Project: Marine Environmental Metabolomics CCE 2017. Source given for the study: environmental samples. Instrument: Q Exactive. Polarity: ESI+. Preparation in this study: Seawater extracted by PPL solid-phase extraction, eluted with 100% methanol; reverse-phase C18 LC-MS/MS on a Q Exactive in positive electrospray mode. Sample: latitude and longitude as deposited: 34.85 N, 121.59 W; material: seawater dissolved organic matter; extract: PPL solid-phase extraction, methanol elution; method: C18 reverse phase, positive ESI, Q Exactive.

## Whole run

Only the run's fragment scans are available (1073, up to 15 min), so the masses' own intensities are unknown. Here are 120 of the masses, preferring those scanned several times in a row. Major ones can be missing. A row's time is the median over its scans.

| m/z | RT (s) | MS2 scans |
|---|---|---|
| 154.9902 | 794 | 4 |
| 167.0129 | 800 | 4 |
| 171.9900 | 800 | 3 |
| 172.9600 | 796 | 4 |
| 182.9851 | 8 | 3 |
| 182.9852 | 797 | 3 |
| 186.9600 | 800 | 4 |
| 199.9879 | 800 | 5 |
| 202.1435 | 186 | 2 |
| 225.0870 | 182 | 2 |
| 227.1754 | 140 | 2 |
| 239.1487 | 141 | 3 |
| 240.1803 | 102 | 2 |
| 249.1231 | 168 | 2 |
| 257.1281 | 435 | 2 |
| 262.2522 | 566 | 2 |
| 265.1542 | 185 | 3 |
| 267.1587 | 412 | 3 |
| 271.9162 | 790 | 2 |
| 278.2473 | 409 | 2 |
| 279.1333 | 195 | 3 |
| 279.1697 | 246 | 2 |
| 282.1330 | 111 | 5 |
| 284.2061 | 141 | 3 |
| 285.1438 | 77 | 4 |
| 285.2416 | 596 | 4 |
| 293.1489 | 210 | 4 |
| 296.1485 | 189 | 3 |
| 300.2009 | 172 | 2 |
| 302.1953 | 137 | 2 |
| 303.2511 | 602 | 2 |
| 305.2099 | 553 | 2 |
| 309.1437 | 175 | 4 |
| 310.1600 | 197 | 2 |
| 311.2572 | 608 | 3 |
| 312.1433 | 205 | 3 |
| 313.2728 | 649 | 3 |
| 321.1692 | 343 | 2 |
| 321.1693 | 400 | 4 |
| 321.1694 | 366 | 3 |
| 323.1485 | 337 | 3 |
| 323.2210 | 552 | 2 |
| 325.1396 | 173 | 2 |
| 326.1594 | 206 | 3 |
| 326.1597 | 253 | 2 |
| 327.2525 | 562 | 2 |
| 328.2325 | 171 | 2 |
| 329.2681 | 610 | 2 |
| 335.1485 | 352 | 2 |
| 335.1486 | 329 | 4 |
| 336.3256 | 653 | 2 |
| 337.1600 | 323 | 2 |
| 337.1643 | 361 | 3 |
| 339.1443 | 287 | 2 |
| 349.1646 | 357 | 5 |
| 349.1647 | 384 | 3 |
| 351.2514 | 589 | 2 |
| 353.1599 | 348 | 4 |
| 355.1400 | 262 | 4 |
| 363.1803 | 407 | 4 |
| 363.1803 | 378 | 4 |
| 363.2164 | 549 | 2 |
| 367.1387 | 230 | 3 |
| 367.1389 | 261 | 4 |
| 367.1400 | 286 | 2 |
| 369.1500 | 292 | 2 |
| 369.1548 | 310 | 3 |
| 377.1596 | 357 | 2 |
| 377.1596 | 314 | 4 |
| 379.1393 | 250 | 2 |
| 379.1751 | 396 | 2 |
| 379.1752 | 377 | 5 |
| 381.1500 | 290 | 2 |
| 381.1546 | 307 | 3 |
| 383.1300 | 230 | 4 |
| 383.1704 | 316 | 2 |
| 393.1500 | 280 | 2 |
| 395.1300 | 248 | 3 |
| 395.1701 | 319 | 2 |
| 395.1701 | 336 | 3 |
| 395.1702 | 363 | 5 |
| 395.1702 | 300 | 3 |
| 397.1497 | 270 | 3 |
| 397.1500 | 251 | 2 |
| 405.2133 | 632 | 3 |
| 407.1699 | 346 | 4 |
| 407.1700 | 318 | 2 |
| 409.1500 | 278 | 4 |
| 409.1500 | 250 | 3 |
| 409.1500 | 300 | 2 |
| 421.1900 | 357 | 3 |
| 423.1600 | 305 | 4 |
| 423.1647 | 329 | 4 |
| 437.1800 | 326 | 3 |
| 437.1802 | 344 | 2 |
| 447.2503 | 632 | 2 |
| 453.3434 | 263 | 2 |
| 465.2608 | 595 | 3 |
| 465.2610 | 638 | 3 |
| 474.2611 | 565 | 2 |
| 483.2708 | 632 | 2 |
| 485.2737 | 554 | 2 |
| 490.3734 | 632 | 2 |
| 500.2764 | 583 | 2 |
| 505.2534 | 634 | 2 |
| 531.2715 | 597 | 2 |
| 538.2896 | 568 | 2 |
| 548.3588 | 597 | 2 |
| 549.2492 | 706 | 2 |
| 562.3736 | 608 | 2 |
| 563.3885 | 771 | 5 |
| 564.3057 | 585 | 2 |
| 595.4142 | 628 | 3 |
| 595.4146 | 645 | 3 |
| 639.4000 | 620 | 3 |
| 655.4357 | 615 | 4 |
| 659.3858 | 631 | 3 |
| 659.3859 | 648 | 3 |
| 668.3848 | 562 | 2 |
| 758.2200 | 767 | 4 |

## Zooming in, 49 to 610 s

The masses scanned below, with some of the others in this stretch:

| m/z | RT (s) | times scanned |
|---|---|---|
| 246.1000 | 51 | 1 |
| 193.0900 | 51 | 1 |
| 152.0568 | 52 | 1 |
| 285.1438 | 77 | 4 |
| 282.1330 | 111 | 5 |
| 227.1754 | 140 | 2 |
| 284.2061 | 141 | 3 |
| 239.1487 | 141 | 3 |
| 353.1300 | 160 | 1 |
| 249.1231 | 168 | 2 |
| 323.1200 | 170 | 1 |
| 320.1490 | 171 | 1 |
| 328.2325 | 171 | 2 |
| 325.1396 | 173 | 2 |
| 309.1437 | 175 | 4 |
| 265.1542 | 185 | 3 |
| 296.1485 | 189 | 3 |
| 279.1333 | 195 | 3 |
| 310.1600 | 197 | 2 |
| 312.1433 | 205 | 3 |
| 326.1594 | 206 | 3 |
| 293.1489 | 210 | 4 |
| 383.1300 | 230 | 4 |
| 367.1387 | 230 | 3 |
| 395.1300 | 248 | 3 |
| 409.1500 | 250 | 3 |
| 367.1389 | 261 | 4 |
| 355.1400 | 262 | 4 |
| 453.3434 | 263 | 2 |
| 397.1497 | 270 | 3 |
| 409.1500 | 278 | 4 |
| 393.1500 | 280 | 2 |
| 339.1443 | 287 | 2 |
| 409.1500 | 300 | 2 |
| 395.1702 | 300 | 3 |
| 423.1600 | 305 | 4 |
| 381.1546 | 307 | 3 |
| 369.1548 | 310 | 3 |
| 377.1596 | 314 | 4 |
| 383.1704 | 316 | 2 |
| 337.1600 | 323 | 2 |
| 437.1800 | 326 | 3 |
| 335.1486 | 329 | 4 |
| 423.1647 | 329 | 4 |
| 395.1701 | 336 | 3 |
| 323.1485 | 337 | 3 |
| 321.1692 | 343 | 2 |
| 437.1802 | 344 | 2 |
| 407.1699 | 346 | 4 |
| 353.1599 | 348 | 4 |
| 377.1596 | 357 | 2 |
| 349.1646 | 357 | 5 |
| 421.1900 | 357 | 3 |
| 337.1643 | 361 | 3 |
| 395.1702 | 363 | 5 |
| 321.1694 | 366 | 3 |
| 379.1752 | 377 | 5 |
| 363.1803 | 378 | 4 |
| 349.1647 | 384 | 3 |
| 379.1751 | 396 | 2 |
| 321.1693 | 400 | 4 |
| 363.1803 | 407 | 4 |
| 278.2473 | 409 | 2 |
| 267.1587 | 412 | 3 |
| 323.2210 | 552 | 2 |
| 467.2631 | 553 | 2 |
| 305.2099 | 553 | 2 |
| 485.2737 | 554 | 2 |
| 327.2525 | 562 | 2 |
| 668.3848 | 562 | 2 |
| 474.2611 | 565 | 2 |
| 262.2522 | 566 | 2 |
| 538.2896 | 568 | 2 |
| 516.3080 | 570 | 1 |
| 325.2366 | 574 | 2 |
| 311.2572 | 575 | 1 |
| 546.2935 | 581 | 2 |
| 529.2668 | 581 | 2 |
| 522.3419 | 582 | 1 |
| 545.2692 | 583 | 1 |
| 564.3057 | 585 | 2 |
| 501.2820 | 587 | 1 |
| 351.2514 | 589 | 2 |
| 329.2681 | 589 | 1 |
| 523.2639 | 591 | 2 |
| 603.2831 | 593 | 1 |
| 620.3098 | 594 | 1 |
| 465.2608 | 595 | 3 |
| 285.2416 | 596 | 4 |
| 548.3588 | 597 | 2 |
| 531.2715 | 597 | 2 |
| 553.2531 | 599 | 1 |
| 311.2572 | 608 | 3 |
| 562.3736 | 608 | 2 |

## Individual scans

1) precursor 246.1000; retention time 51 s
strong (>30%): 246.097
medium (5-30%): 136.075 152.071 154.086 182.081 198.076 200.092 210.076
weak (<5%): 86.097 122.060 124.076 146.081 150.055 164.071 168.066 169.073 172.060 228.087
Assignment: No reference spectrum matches. Formula: undetermined. By mass alone: 154.086 C8H12NO2+, 152.071 C8H10NO2+, 136.075 C8H10NO+, 122.060 C7H8NO+, 86.097 C5H12N+. Often a marker: 136.075 (tyrosine immonium); isomers are possible.

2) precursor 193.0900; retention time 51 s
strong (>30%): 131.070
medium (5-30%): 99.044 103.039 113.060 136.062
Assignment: Fragment formulas: 131.070 C6H11O3+, 113.060 C6H9O2+, 103.039 C4H7O3+, 99.044 C5H7O2+. Likely formula C8H17O3S ([M]+, ion C8H17O3S+).
Possible structures for C8H17O3S [M]+ (probability): COC(=O)CC(O)CC[S+](C)C (in silico) 14%; something else 86%

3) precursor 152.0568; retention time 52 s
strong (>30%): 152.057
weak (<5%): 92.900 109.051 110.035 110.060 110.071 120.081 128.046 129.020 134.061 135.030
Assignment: Assigned product ions: 135.030 C5H3N4O+, 110.035 C4H4N3O+, 109.051 C4H5N4+. The ion is C5H6N5O+.

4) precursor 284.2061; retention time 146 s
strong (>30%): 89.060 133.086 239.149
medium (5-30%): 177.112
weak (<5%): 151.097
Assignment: Tentatively 3,6,9,12,15-Pentaoxaheptadecan-1-ol, CCOCCOCCOCCOCCOCCO (C12H26O6, [M+NH4]+). Likely class: Organooxygen compounds.
Possible structures for C12H26O6 [M+NH4]+ (probability): 3,6,9,12,15-Pentaoxaheptadecan-1-ol, CCOCCOCCOCCOCCOCCO 55%; something else 45%

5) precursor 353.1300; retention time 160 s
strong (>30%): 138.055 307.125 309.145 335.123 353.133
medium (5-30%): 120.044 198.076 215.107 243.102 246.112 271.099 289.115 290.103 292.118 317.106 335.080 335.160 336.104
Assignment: Likely calcium adduct ion: CaC11H27N3O5S+.

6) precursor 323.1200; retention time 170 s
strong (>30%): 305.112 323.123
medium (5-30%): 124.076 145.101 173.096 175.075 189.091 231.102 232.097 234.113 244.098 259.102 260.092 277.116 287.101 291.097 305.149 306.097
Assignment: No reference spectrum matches. Formula: undetermined. Mass differences fit CH2O2 to 277.116. By mass alone: 124.076 C7H10NO+.

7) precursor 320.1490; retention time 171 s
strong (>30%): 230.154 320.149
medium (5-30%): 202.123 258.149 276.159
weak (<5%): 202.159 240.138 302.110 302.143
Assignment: Likely formula C17H21NO5 ([M+H]+, ion C17H22NO5+).

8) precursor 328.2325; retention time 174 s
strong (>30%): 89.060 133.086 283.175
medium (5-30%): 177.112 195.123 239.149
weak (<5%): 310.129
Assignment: Peaks explained: 283.175 C12H27O7+, 177.112 C8H17O4+, 133.086 C6H13O3+, 89.060 C4H9O2+. Tentatively CCOCCOCCOCCOCCOCCOCCO (C14H30O7, [M+NH4]+). Likely class: Organooxygen compounds.
Possible structures for C14H30O7 [M+NH4]+ (probability): CCOCCOCCOCCOCCOCCOCCO 63%; something else 37%

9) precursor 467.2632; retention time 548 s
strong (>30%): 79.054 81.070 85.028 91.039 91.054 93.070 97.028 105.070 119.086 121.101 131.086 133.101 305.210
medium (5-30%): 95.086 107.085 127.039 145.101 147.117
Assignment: Likely the lipid MGMG 16:4 (C25H40O9, [M+H-H2O]+).

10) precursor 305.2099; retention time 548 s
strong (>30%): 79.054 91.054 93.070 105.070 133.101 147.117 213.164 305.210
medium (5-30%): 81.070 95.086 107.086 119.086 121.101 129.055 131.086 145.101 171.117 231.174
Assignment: Tentatively the lipid MG 16:4 (C19H30O4, [M+H-H2O]+).

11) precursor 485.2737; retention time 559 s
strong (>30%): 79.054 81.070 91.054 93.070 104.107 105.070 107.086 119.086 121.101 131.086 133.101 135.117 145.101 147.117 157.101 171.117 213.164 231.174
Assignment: Appears at about the same time as scan 9, and the two masses fit one molecule, C25H40O9, as [M+H-H2O]+ there and [M+H]+ here. Fragments: 213.164 C16H21+, 147.117 C11H15+, 133.101 C10H13+, 131.086 C10H11+, 121.101 C9H13+, 91.054 C7H7+. Tentatively the lipid MGMG 16:4 (C25H40O9, [M+H]+).

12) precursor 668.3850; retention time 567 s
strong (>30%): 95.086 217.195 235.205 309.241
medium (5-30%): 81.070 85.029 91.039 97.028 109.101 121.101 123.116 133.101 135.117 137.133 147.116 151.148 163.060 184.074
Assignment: Fragment formulas: 235.205 C16H27O+, 217.195 C16H25+, 121.101 C9H13+, 109.101 C8H13+, 95.086 C7H11+, 81.070 C6H9+. Ion formula probably C31H58NO14+.

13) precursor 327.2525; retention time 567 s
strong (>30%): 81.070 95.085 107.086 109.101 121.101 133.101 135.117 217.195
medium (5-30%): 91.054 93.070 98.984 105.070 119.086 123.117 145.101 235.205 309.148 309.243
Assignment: Tentatively the lipid MG 16:2 (C19H34O4, [M+H]+). This scan alone may not settle the call.

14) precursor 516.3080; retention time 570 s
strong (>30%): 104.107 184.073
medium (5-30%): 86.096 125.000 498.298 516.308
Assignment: Assigned product ions: 184.073 C5H15NO4P+, 104.107 C5H14NO+, 86.096 C5H12N+. Level 3: LPC 18:4 | C26H46NO7P | [M+H]+.

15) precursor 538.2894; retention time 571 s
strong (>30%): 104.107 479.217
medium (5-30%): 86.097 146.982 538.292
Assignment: Comes out with scan 14, and the two masses fit one molecule, C26H46NO7P, as [M+H]+ there and [M+Na]+ here. Tentatively the lipid LPC 18:4 (C26H46NO7P, [M+Na]+).

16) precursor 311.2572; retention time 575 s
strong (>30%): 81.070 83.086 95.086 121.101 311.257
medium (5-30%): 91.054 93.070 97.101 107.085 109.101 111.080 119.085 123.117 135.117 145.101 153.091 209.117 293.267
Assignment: Assigned product ions: 135.117 C10H15+, 121.101 C9H13+, 97.101 C7H13+, 95.086 C7H11+, 83.086 C6H11+, 81.070 C6H9+. The ion is C19H35O3+.

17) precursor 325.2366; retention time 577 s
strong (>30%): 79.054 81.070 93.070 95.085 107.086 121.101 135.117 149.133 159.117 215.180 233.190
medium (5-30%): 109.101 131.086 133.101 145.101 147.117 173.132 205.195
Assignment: Fragments: 233.190 C16H25O+, 215.180 C16H23+. Likely the lipid MG 16:3 (C19H32O4, [M+H]+).

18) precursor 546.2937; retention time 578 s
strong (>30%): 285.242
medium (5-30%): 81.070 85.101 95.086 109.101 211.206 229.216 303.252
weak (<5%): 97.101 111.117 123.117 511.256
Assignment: Tentatively the lipid SQMG 14:0 (C23H44O11S, [M+NH4]+).

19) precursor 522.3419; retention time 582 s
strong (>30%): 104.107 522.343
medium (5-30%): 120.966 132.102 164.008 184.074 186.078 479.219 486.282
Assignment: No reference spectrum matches. Formula: undetermined. By mass alone: 132.102 C6H14NO2+, 104.107 C5H14NO+. Often a marker: 104.107 (choline); isomers are possible.

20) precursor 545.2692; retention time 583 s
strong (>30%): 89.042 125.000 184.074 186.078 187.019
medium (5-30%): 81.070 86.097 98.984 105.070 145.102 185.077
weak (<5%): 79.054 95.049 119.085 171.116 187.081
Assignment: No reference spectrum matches. Formula: undetermined. By mass alone: 105.070 C8H9+, 86.097 C5H12N+, 81.070 C6H9+.

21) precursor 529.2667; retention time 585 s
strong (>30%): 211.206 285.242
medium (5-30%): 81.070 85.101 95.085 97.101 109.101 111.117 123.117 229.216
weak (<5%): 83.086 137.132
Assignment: Appears at about the same time as scan 18, and together they fit one molecule, C23H44O11S, as [M+NH4]+ there and [M+H]+ here. Likely the lipid SQMG 14:0 (C23H44O11S, [M+H]+).

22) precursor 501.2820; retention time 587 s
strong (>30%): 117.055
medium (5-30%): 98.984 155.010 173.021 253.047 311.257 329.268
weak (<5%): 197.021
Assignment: Tentatively the lipid LPG 16:0;O (C22H45O10P, [M+H]+).

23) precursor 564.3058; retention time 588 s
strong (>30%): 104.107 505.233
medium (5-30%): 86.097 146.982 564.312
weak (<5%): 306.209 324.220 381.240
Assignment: Likely the lipid LPC 20:5 (C28H48NO7P, [M+Na]+). This ion alone may not settle the call.

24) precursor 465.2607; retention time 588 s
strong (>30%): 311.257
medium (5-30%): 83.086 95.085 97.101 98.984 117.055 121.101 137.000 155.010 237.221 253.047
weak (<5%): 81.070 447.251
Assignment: Ion formula probably C22H42O8P+.

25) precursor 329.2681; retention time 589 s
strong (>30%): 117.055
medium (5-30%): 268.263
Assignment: Ion formula probably C19H37O4+.

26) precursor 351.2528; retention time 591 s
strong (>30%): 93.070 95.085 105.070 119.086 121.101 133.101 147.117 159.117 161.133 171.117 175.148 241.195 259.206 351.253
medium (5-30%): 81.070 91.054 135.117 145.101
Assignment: Assigned product ions: 259.206 C18H27O+, 241.195 C18H25+, 175.148 C13H19+, 161.133 C12H17+, 147.117 C11H15+, 119.086 C9H11+. Likely the lipid MG 18:4 (C21H34O4, [M+H]+).

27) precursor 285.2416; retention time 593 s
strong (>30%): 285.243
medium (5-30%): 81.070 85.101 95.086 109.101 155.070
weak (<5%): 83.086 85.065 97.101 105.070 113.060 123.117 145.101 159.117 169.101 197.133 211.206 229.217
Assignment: Assigned product ions: 109.101 C8H13+, 97.101 C7H13+, 95.086 C7H11+, 85.101 C6H13+, 83.086 C6H11+, 81.070 C6H9+. Tentatively the lipid MG 14:0 (C17H34O4, [M+H-H2O]+).

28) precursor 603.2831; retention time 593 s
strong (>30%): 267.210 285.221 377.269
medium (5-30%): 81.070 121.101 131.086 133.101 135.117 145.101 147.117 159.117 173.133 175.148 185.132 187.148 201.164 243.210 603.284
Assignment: Tentatively the lipid SQMG 20:5 (C29H46O11S, [M+H]+).

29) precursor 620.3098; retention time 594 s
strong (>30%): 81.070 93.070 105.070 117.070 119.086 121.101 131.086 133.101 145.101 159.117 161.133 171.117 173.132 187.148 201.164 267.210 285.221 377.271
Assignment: Elutes with scan 28, and together they fit one molecule, C29H46O11S, as [M+H]+ there and [M+NH4]+ here. So this ion is probably C29H50NO11S+.

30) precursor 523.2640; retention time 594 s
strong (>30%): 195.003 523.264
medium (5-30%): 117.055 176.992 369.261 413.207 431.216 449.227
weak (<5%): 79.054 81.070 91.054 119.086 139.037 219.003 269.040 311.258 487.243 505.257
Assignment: Elutes with scan 22, and the two masses fit one molecule, C22H45O10P, as [M+H]+ there and [M+Na]+ here. Tentatively the lipid LPG 16:0;O (C22H45O10P, [M+Na]+).

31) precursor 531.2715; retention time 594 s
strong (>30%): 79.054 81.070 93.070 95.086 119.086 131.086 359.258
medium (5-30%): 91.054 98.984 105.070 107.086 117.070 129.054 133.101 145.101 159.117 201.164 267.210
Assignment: Peaks explained: 359.258 C23H35O3+, 93.070 C7H9+. Tentatively the lipid LPG 20:5 (C26H43O9P, [M+H]+).

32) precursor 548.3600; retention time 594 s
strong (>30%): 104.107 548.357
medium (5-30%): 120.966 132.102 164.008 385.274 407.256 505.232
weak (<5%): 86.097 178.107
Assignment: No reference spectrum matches. Formula: undetermined. By mass alone: 132.102 C6H14NO2+, 104.107 C5H14NO+. Often a marker: 104.107 (choline); isomers are possible.

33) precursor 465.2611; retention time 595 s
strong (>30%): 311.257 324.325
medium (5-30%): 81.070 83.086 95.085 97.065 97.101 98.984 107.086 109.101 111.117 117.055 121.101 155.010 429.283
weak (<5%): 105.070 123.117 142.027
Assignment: Fragments: 311.257 C19H35O3+, 155.010 C3H8O5P+. Ion formula probably C22H42O8P+.

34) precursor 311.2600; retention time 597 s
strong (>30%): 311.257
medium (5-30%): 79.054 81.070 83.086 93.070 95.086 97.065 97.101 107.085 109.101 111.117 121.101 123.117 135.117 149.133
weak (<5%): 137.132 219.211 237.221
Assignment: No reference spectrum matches. Formula: undetermined. By mass alone: 121.101 C9H13+, 97.101 C7H13+, 95.086 C7H11+, 83.086 C6H11+, 81.070 C6H9+.

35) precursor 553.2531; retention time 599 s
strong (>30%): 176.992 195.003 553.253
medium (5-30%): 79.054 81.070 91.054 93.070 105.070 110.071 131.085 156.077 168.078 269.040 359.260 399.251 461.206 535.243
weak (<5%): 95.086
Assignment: Appears at about the same time as scan 31, and together they fit one molecule, C26H43O9P, as [M+H]+ there and [M+Na]+ here. Assigned ions: 535.243 C26H41NaO8P+, 461.206 C23H35NaO6P+, 195.003 C3H9NaO6P+, 176.992 C3H7NaO5P+. Likely the lipid LPG 20:5 (C26H43O9P, [M+Na]+).

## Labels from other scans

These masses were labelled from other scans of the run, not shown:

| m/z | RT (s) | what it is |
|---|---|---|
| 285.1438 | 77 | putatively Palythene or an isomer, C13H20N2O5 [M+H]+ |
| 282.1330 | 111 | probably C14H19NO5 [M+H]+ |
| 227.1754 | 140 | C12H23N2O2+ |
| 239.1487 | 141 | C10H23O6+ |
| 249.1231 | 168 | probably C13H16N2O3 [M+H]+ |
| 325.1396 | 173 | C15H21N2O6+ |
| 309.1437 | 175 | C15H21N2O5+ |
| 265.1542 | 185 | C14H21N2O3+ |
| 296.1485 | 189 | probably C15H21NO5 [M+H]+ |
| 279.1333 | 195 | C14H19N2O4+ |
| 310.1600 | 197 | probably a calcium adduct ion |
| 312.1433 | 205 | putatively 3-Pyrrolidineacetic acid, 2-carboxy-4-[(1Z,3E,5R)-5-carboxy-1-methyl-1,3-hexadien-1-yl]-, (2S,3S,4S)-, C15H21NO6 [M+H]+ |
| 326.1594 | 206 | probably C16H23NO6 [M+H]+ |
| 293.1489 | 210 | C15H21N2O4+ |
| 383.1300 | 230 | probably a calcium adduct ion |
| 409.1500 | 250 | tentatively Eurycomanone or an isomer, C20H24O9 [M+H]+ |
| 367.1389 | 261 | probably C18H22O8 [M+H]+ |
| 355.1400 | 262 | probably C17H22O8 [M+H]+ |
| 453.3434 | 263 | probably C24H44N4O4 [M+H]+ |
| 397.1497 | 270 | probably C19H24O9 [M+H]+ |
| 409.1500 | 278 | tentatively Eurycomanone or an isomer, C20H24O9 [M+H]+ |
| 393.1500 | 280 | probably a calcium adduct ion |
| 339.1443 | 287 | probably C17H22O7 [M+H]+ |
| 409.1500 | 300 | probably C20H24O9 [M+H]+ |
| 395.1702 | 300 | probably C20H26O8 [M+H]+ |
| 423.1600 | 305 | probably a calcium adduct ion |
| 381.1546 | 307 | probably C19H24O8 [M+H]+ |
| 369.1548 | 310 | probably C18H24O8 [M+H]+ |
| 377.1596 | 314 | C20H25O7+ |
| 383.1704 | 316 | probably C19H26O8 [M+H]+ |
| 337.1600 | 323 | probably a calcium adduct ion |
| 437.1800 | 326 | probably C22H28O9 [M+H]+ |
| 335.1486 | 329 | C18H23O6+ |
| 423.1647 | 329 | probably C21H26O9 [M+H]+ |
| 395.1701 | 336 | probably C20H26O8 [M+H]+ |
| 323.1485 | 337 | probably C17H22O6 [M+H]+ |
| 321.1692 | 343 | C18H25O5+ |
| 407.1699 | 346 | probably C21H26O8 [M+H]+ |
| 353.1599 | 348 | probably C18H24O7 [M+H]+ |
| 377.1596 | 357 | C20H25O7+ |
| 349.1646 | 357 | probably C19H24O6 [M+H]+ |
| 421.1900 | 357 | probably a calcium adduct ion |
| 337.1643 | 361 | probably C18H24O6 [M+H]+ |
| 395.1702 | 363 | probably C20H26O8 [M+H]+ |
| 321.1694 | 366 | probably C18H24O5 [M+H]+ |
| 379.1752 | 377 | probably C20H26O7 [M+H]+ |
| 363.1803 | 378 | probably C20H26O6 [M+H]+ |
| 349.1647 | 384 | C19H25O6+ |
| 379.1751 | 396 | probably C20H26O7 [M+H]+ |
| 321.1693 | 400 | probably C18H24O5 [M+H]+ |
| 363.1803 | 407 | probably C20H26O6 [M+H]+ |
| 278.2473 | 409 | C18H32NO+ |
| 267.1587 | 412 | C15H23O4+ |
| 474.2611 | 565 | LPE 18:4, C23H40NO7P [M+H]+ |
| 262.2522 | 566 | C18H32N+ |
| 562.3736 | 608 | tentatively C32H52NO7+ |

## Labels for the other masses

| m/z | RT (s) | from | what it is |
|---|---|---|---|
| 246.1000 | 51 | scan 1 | no label |
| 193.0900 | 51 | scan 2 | probably C8H17O3S [M]+ |
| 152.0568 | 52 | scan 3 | probably C5H6N5O+ |
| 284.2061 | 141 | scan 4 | tentatively 3,6,9,12,15-Pentaoxaheptadecan-1-ol, C12H26O6 [M+NH4]+, usually a lab contaminant |
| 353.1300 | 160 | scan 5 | probably a calcium adduct ion |
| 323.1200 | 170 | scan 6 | no label |
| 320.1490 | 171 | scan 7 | probably C17H21NO5 [M+H]+ |
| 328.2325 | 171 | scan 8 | tentatively CCOCCOCCOCCOCCOCCOCCO, C14H30O7 [M+NH4]+, usually a lab contaminant |
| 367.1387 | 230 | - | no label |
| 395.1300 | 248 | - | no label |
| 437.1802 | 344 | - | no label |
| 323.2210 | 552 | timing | probably [M+H]+ of the molecule that gives 305.2099 (tentatively MG 16:4) |
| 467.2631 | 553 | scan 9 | likely MGMG 16:4, C25H40O9 [M+H-H2O]+ |
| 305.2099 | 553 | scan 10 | tentatively MG 16:4, C19H30O4 [M+H-H2O]+ |
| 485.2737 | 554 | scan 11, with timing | probably [M+H]+ of the molecule that gives 467.2631 (likely MGMG 16:4) |
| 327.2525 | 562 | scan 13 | tentatively MG 16:2, C19H34O4 [M+H]+ |
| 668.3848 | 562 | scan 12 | tentatively C31H58NO14+ |
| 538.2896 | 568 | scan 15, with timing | probably [M+Na]+ of the molecule that gives 516.3080 (LPC 18:4) |
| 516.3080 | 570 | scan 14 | LPC 18:4, C26H46NO7P [M+H]+ |
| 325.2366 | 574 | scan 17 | likely MG 16:3, C19H32O4 [M+H]+ |
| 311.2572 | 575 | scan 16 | C19H35O3+ |
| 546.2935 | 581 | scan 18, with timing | probably [M+NH4]+ of the molecule that gives 529.2668 (likely SQMG 14:0) |
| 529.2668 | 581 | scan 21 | likely SQMG 14:0, C23H44O11S [M+H]+ |
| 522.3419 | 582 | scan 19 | no label |
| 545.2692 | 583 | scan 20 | no label |
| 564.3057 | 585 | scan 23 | likely LPC 20:5, C28H48NO7P [M+Na]+ |
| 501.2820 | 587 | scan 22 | tentatively LPG 16:0;O, C22H45O10P [M+H]+ |
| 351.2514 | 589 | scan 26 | likely MG 18:4, C21H34O4 [M+H]+ |
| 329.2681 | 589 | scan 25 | tentatively C19H37O4+ |
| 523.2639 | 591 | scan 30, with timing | probably [M+Na]+ of the molecule that gives 501.2820 (tentatively LPG 16:0;O) |
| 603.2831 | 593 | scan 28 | tentatively SQMG 20:5, C29H46O11S [M+H]+ |
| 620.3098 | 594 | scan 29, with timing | probably [M+NH4]+ of the molecule that gives 603.2831 (tentatively SQMG 20:5) |
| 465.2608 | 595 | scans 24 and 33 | tentatively C22H42O8P+ |
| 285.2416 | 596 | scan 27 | tentatively MG 14:0, C17H34O4 [M+H-H2O]+ |
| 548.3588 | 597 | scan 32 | no label |
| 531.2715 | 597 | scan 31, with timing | probably [M+H]+ of the molecule that gives 553.2531 (likely LPG 20:5) |
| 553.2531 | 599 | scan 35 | likely LPG 20:5, C26H43O9P [M+Na]+ |
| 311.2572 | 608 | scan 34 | no label |

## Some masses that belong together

- At 553 s, 2 masses probably come from one molecule, likely MGMG 16:4 (C25H40O9): 467.2631 [M+H-H2O]+ and 485.2737 [M+H]+.
- At 553 s, 2 masses probably come from one molecule, tentatively MG 16:4 (C19H30O4): 305.2099 [M+H-H2O]+ and 323.2210 [M+H]+.
- At 570 s, 2 masses probably come from one molecule, LPC 18:4 (C26H46NO7P): 516.3080 [M+H]+ and 538.2896 [M+Na]+.
- At 581 s, 2 masses probably come from one molecule, likely SQMG 14:0 (C23H44O11S): 529.2668 [M+H]+ and 546.2935 [M+NH4]+.
- At 587 s, 2 masses probably come from one molecule, tentatively LPG 16:0;O (C22H45O10P): 501.2820 [M+H]+ and 523.2639 [M+Na]+.
- At 593 s, 2 masses probably come from one molecule, tentatively SQMG 20:5 (C29H46O11S): 603.2831 [M+H]+ and 620.3098 [M+NH4]+.
- At 599 s, 2 masses probably come from one molecule, likely LPG 20:5 (C26H43O9P): 553.2531 [M+Na]+ and 531.2715 [M+H]+.